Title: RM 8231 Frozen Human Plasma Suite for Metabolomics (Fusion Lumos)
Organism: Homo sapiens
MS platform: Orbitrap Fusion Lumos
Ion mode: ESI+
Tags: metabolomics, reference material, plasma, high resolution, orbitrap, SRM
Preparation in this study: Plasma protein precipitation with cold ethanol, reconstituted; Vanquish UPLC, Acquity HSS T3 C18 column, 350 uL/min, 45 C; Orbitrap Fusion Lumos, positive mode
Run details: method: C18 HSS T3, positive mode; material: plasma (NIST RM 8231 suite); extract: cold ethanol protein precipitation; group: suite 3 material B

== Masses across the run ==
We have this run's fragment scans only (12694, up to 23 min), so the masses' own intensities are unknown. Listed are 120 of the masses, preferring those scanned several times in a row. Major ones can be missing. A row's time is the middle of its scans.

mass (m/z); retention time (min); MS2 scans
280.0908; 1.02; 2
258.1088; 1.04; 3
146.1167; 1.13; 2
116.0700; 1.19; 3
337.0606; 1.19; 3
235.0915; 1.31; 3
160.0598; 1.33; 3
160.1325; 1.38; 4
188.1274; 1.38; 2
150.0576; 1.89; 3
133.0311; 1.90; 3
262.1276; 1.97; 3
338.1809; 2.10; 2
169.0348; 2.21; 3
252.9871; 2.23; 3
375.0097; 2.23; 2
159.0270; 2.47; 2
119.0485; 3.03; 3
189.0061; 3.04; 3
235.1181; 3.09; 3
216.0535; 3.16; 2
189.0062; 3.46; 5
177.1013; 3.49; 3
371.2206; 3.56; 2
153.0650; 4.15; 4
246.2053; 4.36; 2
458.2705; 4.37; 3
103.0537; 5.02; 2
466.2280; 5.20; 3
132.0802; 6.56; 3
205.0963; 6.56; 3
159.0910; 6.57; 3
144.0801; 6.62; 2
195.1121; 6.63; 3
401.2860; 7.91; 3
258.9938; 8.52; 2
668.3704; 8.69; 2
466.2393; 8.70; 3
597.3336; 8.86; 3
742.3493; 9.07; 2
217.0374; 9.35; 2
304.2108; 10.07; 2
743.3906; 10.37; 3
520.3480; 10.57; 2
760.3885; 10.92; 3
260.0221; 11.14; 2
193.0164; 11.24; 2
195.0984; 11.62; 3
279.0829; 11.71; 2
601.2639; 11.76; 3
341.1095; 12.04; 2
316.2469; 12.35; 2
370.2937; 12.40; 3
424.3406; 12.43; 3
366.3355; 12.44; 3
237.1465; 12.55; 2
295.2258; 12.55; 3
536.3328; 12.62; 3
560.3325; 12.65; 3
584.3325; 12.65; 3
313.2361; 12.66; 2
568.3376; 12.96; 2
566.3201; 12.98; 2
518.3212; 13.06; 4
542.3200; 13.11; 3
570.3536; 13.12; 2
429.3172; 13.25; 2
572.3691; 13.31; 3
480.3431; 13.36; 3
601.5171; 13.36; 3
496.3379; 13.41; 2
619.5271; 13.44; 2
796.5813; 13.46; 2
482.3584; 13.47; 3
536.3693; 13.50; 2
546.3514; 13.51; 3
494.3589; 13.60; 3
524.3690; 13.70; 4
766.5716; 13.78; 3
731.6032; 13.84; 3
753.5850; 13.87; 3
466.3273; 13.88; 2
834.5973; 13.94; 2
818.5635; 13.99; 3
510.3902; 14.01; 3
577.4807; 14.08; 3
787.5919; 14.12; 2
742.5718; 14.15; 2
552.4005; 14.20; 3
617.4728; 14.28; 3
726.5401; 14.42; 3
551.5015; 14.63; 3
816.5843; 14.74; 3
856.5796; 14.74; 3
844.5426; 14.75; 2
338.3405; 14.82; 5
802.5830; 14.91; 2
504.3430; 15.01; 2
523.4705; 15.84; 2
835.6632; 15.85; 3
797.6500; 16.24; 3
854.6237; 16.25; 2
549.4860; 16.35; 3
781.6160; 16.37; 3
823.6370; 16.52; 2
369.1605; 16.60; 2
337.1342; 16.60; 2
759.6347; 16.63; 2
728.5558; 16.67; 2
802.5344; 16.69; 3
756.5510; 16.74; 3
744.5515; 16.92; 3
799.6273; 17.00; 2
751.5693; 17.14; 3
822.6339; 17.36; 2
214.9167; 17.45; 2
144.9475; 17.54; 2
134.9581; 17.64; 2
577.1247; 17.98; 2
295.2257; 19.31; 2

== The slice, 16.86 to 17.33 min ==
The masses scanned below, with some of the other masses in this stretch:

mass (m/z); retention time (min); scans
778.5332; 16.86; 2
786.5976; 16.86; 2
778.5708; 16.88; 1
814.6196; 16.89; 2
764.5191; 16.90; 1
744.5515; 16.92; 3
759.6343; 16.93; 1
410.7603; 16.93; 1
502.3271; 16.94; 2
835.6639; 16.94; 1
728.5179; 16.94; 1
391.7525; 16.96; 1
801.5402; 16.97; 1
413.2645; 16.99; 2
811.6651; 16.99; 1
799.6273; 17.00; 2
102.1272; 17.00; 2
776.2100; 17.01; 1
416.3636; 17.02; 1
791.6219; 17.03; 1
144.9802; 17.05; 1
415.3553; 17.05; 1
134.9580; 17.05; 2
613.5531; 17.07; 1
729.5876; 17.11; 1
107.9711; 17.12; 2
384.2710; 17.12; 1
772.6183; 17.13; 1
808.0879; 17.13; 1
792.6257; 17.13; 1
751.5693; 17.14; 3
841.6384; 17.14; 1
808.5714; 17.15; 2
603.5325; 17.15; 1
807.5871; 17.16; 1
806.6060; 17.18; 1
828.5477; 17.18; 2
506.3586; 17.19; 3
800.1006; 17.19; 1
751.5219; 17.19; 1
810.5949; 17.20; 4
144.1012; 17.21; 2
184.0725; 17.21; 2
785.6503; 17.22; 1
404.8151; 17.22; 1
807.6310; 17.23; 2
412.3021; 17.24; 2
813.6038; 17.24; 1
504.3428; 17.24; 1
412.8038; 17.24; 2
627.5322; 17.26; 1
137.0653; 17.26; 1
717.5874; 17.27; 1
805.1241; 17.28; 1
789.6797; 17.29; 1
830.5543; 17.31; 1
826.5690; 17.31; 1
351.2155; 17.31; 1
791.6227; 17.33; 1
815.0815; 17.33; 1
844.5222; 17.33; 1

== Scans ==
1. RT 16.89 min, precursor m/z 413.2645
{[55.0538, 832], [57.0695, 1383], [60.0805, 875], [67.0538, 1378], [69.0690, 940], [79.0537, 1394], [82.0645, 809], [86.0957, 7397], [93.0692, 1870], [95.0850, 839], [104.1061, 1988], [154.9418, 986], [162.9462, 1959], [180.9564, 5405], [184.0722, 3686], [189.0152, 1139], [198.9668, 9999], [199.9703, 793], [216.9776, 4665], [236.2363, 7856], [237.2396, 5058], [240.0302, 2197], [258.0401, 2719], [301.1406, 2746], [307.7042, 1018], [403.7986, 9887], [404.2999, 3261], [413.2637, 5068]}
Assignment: By mass alone: 104.1061 C5H14NO+, 95.0850 C7H11+, 93.0692 C7H9+, 86.0957 C5H12N+, 82.0645 C5H8N+, 79.0537 C6H7+, 69.0690 C5H9+, 67.0538 C5H7+, 60.0805 C3H10N+, 57.0695 C4H9+, 55.0538 C4H7+.

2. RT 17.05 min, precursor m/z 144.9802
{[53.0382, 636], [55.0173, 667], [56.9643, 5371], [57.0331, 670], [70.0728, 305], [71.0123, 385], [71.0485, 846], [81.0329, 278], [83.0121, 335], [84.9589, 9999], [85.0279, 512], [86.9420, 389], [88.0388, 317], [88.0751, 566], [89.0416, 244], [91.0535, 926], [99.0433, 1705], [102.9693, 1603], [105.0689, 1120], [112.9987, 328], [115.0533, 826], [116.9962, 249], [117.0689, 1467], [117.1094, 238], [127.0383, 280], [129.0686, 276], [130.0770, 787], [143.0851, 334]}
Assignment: Reads as inorganic or metal-containing ion. A better scan would help confirm this.

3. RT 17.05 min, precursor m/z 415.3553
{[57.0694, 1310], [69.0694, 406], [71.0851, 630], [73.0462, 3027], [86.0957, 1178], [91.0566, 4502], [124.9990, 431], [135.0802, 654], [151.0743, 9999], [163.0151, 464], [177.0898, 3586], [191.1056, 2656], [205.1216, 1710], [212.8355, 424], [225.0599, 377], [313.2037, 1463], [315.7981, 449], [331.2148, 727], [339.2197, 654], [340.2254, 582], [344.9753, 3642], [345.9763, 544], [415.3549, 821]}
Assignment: By mass alone: 151.0743 C9H11O2+, 86.0957 C5H12N+, 71.0851 C5H11+, 57.0694 C4H9+.

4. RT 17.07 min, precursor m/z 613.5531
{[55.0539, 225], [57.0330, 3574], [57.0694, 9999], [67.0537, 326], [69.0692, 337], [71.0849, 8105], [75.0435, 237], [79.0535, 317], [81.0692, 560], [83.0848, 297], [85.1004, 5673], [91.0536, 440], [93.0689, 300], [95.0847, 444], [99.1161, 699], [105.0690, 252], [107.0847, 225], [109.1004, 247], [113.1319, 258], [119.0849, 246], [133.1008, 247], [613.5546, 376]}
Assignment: Candidate ion formulas, none certain: C41H73O3+, score 0.89. If right, neutral C41H72O3, [M+H]+. Assuming C41H73O3+: assigned ions: 99.1161 C7H15+, 95.0847 C7H11+, 91.0536 C7H7+, 85.1004 C6H13+, 81.0692 C6H9+, 71.0849 C5H11+, 57.0694 C4H9+, 57.0330 C3H5O+.

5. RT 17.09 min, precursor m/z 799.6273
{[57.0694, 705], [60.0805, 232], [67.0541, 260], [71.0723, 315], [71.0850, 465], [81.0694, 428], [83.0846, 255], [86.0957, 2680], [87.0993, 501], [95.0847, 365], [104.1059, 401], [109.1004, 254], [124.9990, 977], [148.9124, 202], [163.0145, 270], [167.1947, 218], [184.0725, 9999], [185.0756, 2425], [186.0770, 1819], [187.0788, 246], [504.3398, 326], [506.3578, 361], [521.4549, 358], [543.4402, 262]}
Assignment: By mass alone: 86.0957 C5H12N+, 57.0694 C4H9+.

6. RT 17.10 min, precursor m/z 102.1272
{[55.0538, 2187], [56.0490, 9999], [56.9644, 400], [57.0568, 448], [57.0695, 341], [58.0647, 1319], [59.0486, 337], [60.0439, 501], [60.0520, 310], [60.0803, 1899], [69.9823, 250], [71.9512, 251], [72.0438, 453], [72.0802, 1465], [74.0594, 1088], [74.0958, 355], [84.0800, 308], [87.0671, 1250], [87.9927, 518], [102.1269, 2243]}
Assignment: C6H16N+; most likely C6H15N as [M+H]+. No structure assigned.

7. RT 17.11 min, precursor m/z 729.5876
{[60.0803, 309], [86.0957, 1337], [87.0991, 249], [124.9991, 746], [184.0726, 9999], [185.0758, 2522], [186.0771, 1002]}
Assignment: Fragments are those of a sphingomyelin. Mass fits SM 36:2;O2, C41H81N2O6P, as [M+H]+. Only the total of carbons and double bonds is known.
Fragment ions:
m/z 184.0726 C5H15NO4P+
m/z 124.9991 C2H6O4P+
m/z 86.0957 C5H12N+

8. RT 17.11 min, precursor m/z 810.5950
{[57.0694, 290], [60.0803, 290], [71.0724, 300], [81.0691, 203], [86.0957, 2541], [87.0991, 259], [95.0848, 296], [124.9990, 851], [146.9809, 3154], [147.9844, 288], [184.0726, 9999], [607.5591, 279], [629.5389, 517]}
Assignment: C46H85NO8P+; most likely C46H84NO8P as [M+H]+. No structure assigned. Class: Glycerophospholipids.
Fragment ions:
m/z 184.0726 C5H15NO4P+
m/z 124.9990 C2H6O4P+
m/z 86.0957 C5H12N+

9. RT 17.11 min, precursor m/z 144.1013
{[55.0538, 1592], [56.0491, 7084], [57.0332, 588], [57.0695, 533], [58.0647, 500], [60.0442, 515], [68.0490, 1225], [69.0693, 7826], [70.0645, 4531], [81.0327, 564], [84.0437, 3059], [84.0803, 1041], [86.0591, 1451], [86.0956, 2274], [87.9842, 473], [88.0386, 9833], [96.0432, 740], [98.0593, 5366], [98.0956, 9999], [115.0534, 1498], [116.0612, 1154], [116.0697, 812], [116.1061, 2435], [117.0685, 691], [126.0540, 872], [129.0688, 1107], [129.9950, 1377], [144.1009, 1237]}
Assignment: Ion formula C7H14NO2+; adduct and structure open.
Fragment ions:
m/z 144.1009 C7H14NO2+ (precursor)
m/z 116.1061 C6H14NO+ (CO lost)
m/z 116.0697 C5H10NO2+ (C2H4 lost)
m/z 98.0956 C6H12N+ (CH2O2 lost)
m/z 98.0593 C5H8NO+ (C2H6O lost)
m/z 96.0432 C5H6NO+
m/z 88.0386 C3H6NO2+ (C4H8 lost)
m/z 86.0956 C5H12N+ (C2H2O2 lost)
m/z 86.0591 C4H8NO+ (C3H6O lost)
m/z 84.0803 C5H10N+ (C2H4O2 lost)
m/z 84.0437 C4H6NO+ (C3H8O lost)
m/z 81.0327 C5H5O+
m/z 70.0645 C4H8N+ (C3H6O2 lost)
m/z 69.0693 C5H9+ (C2H5NO2 lost)
m/z 68.0490 C4H6N+ (C3H8O2 lost)
m/z 60.0442 C2H6NO+ (C5H8O lost)
m/z 58.0647 C3H8N+ (C4H6O2 lost)
m/z 57.0695 C4H9+ (C3H5NO2 lost)
m/z 57.0332 C3H5O+ (C4H9NO lost)
m/z 56.0491 C3H6N+ (C4H8O2 lost)
m/z 55.0538 C4H7+ (C3H7NO2 lost)

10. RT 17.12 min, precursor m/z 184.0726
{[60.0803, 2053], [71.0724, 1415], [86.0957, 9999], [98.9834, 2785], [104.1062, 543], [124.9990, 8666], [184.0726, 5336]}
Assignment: Ion formula C5H15NO4P+; adduct and structure open. Possibly formed in the source.
Fragment ions:
m/z 184.0726 C5H15NO4P+ (precursor)
m/z 124.9990 C2H6O4P+ (C3H9N lost)
m/z 104.1062 C5H14NO+ (HPO3 lost)
m/z 98.9834 H4O4P+ (C5H11N lost)
m/z 86.0957 C5H12N+ (H3PO4 lost)
m/z 60.0803 C3H10N+ (C2H5O4P lost)

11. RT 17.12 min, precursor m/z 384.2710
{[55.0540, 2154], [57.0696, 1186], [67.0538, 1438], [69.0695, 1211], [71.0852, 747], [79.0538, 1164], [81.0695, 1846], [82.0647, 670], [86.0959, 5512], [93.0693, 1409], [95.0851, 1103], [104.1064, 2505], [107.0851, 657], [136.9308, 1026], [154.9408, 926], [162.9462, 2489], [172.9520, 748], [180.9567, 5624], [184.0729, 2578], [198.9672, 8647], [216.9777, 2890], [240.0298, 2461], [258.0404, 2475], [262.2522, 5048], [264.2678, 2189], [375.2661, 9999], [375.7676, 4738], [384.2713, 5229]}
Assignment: By mass alone: 107.0851 C8H11+, 104.1064 C5H14NO+, 95.0851 C7H11+, 93.0693 C7H9+, 86.0959 C5H12N+, 82.0647 C5H8N+, 81.0695 C6H9+, 79.0538 C6H7+, 71.0852 C5H11+, 69.0695 C5H9+, 67.0538 C5H7+, 57.0696 C4H9+, 55.0540 C4H7+.

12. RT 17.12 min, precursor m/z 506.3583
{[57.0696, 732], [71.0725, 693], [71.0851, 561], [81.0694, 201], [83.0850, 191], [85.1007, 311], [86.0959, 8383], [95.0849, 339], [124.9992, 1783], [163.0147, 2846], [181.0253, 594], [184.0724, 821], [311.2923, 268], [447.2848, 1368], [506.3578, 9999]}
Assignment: Ion formula C26H53NO6P+; adduct and structure open. Class: Glycerophospholipids.
Fragment ions:
m/z 506.3578 C26H53NO6P+ (precursor)
m/z 447.2848 C23H44O6P+ (C3H9N lost)
m/z 184.0724 C5H15NO4P+
m/z 181.0253 C5H10O5P+
m/z 163.0147 C5H8O4P+
m/z 124.9992 C2H6O4P+
m/z 95.0849 C7H11+
m/z 86.0959 C5H12N+
m/z 71.0851 C5H11+
m/z 57.0696 C4H9+

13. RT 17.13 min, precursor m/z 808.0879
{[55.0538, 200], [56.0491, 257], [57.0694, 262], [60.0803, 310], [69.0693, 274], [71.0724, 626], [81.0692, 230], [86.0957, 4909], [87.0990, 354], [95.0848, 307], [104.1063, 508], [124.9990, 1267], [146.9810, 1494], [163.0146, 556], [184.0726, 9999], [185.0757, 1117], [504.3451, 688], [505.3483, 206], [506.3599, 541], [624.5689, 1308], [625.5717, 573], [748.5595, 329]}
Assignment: By mass alone: 104.1063 C5H14NO+, 86.0957 C5H12N+.

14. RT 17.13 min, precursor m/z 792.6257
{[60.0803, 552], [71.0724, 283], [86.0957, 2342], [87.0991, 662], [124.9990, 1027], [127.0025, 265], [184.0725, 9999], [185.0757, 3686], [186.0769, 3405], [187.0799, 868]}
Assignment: By mass alone: 86.0957 C5H12N+, 60.0803 C3H10N+.

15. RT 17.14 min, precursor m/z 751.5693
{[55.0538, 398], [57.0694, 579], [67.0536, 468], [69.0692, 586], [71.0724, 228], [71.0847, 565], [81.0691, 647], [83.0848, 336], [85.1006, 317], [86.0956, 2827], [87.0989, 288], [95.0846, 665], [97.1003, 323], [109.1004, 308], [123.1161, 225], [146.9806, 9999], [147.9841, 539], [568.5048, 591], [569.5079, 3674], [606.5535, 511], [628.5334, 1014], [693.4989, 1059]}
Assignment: Appears at about the same time as scan 7, and together they fit one molecule, C41H81N2O6P, as [M+H]+ there and [M+Na]+ here. [M+Na]+ of SM 36:2;O2, C41H81N2O6P.
Fragment ions:
m/z 568.5048 C38H66NO2+
m/z 146.9806 C2H5NaO4P+
m/z 95.0846 C7H11+
m/z 86.0956 C5H12N+
m/z 81.0691 C6H9+
m/z 71.0847 C5H11+
m/z 69.0692 C5H9+
m/z 67.0536 C5H7+
m/z 57.0694 C4H9+

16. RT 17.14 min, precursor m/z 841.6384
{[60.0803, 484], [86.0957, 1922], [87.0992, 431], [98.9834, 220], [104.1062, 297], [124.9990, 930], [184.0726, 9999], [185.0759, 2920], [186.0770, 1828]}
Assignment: Tentative composition C47H90N2O8P+. This ion alone may not settle the call.
Fragment ions:
m/z 184.0726 C5H15NO4P+
m/z 124.9990 C2H6O4P+
m/z 86.0957 C5H12N+
m/z 60.0803 C3H10N+

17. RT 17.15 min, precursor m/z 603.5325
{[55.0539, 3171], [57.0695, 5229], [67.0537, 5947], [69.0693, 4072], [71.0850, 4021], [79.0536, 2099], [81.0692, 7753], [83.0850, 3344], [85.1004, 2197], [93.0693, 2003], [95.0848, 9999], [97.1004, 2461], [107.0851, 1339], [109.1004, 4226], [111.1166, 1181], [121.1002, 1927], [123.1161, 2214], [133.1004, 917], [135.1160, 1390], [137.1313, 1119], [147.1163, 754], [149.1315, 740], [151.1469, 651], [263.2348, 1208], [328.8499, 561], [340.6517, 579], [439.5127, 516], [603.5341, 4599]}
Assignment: C39H71O4+; most likely C39H72O5 as [M+H-H2O]+. No structure assigned. Class: Glycerolipids.
Fragment ions:
m/z 603.5341 C39H71O4+ (precursor)
m/z 263.2348 C18H31O+
m/z 151.1469 C11H19+
m/z 149.1315 C11H17+
m/z 147.1163 C11H15+
m/z 137.1313 C10H17+
m/z 135.1160 C10H15+
m/z 133.1004 C10H13+
m/z 123.1161 C9H15+
m/z 121.1002 C9H13+
m/z 111.1166 C8H15+
m/z 109.1004 C8H13+
m/z 107.0851 C8H11+
m/z 97.1004 C7H13+
m/z 95.0848 C7H11+
m/z 93.0693 C7H9+
m/z 85.1004 C6H13+
m/z 83.0850 C6H11+
m/z 81.0692 C6H9+
m/z 79.0536 C6H7+
m/z 71.0850 C5H11+
m/z 69.0693 C5H9+
m/z 67.0537 C5H7+
m/z 57.0695 C4H9+
m/z 55.0539 C4H7+

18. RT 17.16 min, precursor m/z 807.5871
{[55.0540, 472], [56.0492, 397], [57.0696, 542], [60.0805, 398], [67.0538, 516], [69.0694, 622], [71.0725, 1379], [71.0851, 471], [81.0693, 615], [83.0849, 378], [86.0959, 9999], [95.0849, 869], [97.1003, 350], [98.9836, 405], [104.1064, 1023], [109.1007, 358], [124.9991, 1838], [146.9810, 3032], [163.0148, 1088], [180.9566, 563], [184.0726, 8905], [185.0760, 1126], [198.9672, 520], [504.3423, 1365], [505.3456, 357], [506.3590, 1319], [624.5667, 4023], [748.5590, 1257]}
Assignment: By mass alone: 104.1064 C5H14NO+, 95.0849 C7H11+, 86.0959 C5H12N+, 81.0693 C6H9+, 69.0694 C5H9+, 67.0538 C5H7+, 57.0696 C4H9+.

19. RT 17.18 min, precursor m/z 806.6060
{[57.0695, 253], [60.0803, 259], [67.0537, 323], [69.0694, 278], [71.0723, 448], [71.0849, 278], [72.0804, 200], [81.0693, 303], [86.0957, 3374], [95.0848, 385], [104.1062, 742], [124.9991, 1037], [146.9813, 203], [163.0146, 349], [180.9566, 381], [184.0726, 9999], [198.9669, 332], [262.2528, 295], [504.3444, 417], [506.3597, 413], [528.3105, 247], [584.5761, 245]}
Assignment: By mass alone: 104.1062 C5H14NO+, 86.0957 C5H12N+.

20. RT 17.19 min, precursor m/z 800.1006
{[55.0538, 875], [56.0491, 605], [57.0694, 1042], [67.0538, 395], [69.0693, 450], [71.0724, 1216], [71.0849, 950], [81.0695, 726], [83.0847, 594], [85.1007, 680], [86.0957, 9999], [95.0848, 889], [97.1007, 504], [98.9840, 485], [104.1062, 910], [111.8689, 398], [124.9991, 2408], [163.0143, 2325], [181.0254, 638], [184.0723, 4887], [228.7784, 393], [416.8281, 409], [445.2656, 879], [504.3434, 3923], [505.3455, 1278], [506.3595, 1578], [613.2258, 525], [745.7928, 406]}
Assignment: By mass alone: 104.1062 C5H14NO+, 97.1007 C7H13+, 95.0848 C7H11+, 86.0957 C5H12N+, 85.1007 C6H13+, 83.0847 C6H11+, 81.0695 C6H9+, 71.0849 C5H11+, 57.0694 C4H9+, 56.0491 C3H6N+, 55.0538 C4H7+.

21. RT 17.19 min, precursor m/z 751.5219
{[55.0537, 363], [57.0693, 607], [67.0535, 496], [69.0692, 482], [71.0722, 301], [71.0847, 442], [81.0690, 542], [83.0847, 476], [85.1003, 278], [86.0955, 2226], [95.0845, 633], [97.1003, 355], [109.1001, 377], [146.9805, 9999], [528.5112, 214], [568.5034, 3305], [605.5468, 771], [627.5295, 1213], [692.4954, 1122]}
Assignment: By mass alone: 95.0845 C7H11+, 86.0955 C5H12N+, 81.0690 C6H9+, 57.0693 C4H9+.

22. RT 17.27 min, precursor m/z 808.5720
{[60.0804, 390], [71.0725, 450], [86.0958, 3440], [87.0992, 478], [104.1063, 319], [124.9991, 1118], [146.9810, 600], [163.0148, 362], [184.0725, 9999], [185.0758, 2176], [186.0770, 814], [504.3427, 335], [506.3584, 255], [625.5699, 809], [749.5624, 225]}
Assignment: Tentative composition C46H81NO8P+. The selected precursor is its M+2 isotope peak.

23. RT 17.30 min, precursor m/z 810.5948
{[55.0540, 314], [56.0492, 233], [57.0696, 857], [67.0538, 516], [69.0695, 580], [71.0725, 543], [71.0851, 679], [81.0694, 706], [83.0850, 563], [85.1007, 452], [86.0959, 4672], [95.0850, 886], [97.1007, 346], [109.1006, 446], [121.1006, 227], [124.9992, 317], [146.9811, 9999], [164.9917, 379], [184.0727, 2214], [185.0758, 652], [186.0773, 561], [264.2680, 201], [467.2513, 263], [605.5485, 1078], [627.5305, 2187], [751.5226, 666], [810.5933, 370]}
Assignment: Tentative composition C46H85NO8P+. A better scan would help confirm this.
Fragment ions:
m/z 810.5933 C46H85NO8P+ (precursor)
m/z 751.5226 C43H76O8P+ (C3H9N lost)
m/z 627.5305 C41H71O4+ (C5H14NO4P lost)
m/z 605.5485 C42H71NO+•
m/z 184.0727 C5H15NO4P+
m/z 109.1006 C8H13+
m/z 95.0850 C7H11+
m/z 86.0959 C5H12N+
m/z 85.1007 C6H13+
m/z 83.0850 C6H11+
m/z 81.0694 C6H9+
m/z 71.0851 C5H11+
m/z 69.0695 C5H9+
m/z 67.0538 C5H7+
m/z 57.0696 C4H9+

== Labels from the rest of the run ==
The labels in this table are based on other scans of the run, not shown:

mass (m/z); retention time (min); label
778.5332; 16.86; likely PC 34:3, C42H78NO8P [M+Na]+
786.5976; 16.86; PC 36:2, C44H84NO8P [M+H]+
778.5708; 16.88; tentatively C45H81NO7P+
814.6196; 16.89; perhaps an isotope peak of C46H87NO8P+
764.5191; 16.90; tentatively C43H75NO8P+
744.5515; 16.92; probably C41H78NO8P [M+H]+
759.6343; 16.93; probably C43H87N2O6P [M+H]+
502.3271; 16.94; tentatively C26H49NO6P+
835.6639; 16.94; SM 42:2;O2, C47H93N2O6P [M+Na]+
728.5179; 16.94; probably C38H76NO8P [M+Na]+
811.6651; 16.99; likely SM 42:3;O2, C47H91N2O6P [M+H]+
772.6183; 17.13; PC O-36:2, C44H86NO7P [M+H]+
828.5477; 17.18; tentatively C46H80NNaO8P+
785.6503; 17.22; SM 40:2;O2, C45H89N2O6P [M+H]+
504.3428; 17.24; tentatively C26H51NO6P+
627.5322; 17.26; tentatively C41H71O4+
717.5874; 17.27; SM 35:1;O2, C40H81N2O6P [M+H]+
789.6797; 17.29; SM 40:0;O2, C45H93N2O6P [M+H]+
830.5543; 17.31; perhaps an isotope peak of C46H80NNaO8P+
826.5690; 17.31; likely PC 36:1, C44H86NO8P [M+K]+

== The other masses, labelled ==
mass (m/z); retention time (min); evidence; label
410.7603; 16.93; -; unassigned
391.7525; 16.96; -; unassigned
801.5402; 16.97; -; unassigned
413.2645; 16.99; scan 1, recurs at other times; unassigned (perhaps background, or a peak's tail)
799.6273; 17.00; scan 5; unassigned
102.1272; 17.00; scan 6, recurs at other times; probably C6H15N [M+H]+ (perhaps background, or a peak's tail)
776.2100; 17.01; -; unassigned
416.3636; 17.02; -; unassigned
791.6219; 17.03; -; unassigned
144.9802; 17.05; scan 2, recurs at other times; probably an inorganic or metal-containing ion (perhaps background, or a peak's tail)
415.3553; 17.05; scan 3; unassigned
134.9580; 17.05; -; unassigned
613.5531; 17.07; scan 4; unassigned
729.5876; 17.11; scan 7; SM 36:2;O2, C41H81N2O6P [M+H]+
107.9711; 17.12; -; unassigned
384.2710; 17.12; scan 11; unassigned
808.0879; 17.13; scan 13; unassigned
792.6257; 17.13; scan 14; unassigned
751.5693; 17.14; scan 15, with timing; probably [M+Na]+ of the molecule that gives 729.5876 (SM 36:2;O2)
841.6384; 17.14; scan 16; tentatively C47H90N2O8P+
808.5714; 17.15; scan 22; perhaps an isotope peak of C46H81NO8P+
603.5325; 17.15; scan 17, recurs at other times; probably C39H72O5 [M+H-H2O]+ (perhaps background, or a peak's tail)
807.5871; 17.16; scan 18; unassigned
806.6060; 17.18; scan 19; unassigned
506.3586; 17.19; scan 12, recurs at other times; C26H53NO6P+ (perhaps background, or a peak's tail)
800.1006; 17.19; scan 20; unassigned
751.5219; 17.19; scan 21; unassigned
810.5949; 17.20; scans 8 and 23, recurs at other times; probably C46H84NO8P [M+H]+ (perhaps background, or a peak's tail)
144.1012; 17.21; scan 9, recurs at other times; C7H14NO2+ (perhaps background, or a peak's tail)
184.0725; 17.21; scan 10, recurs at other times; C5H15NO4P+ (perhaps background, or a peak's tail)
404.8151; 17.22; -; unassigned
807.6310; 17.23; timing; probably [M+Na]+ of the molecule that gives 785.6503 (SM 40:2;O2)
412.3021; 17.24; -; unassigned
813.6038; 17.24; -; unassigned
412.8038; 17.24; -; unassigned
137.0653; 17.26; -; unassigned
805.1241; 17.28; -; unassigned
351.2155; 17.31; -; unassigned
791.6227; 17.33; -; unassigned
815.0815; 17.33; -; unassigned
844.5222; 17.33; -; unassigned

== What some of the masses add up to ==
- At 17.11 min, 2 masses probably come from one molecule, SM 36:2;O2 (C41H81N2O6P): 729.5876 [M+H]+ and 751.5693 [M+Na]+.
- At 17.22 min, 2 masses probably come from one molecule, SM 40:2;O2 (C45H89N2O6P): 785.6503 [M+H]+ and 807.6310 [M+Na]+.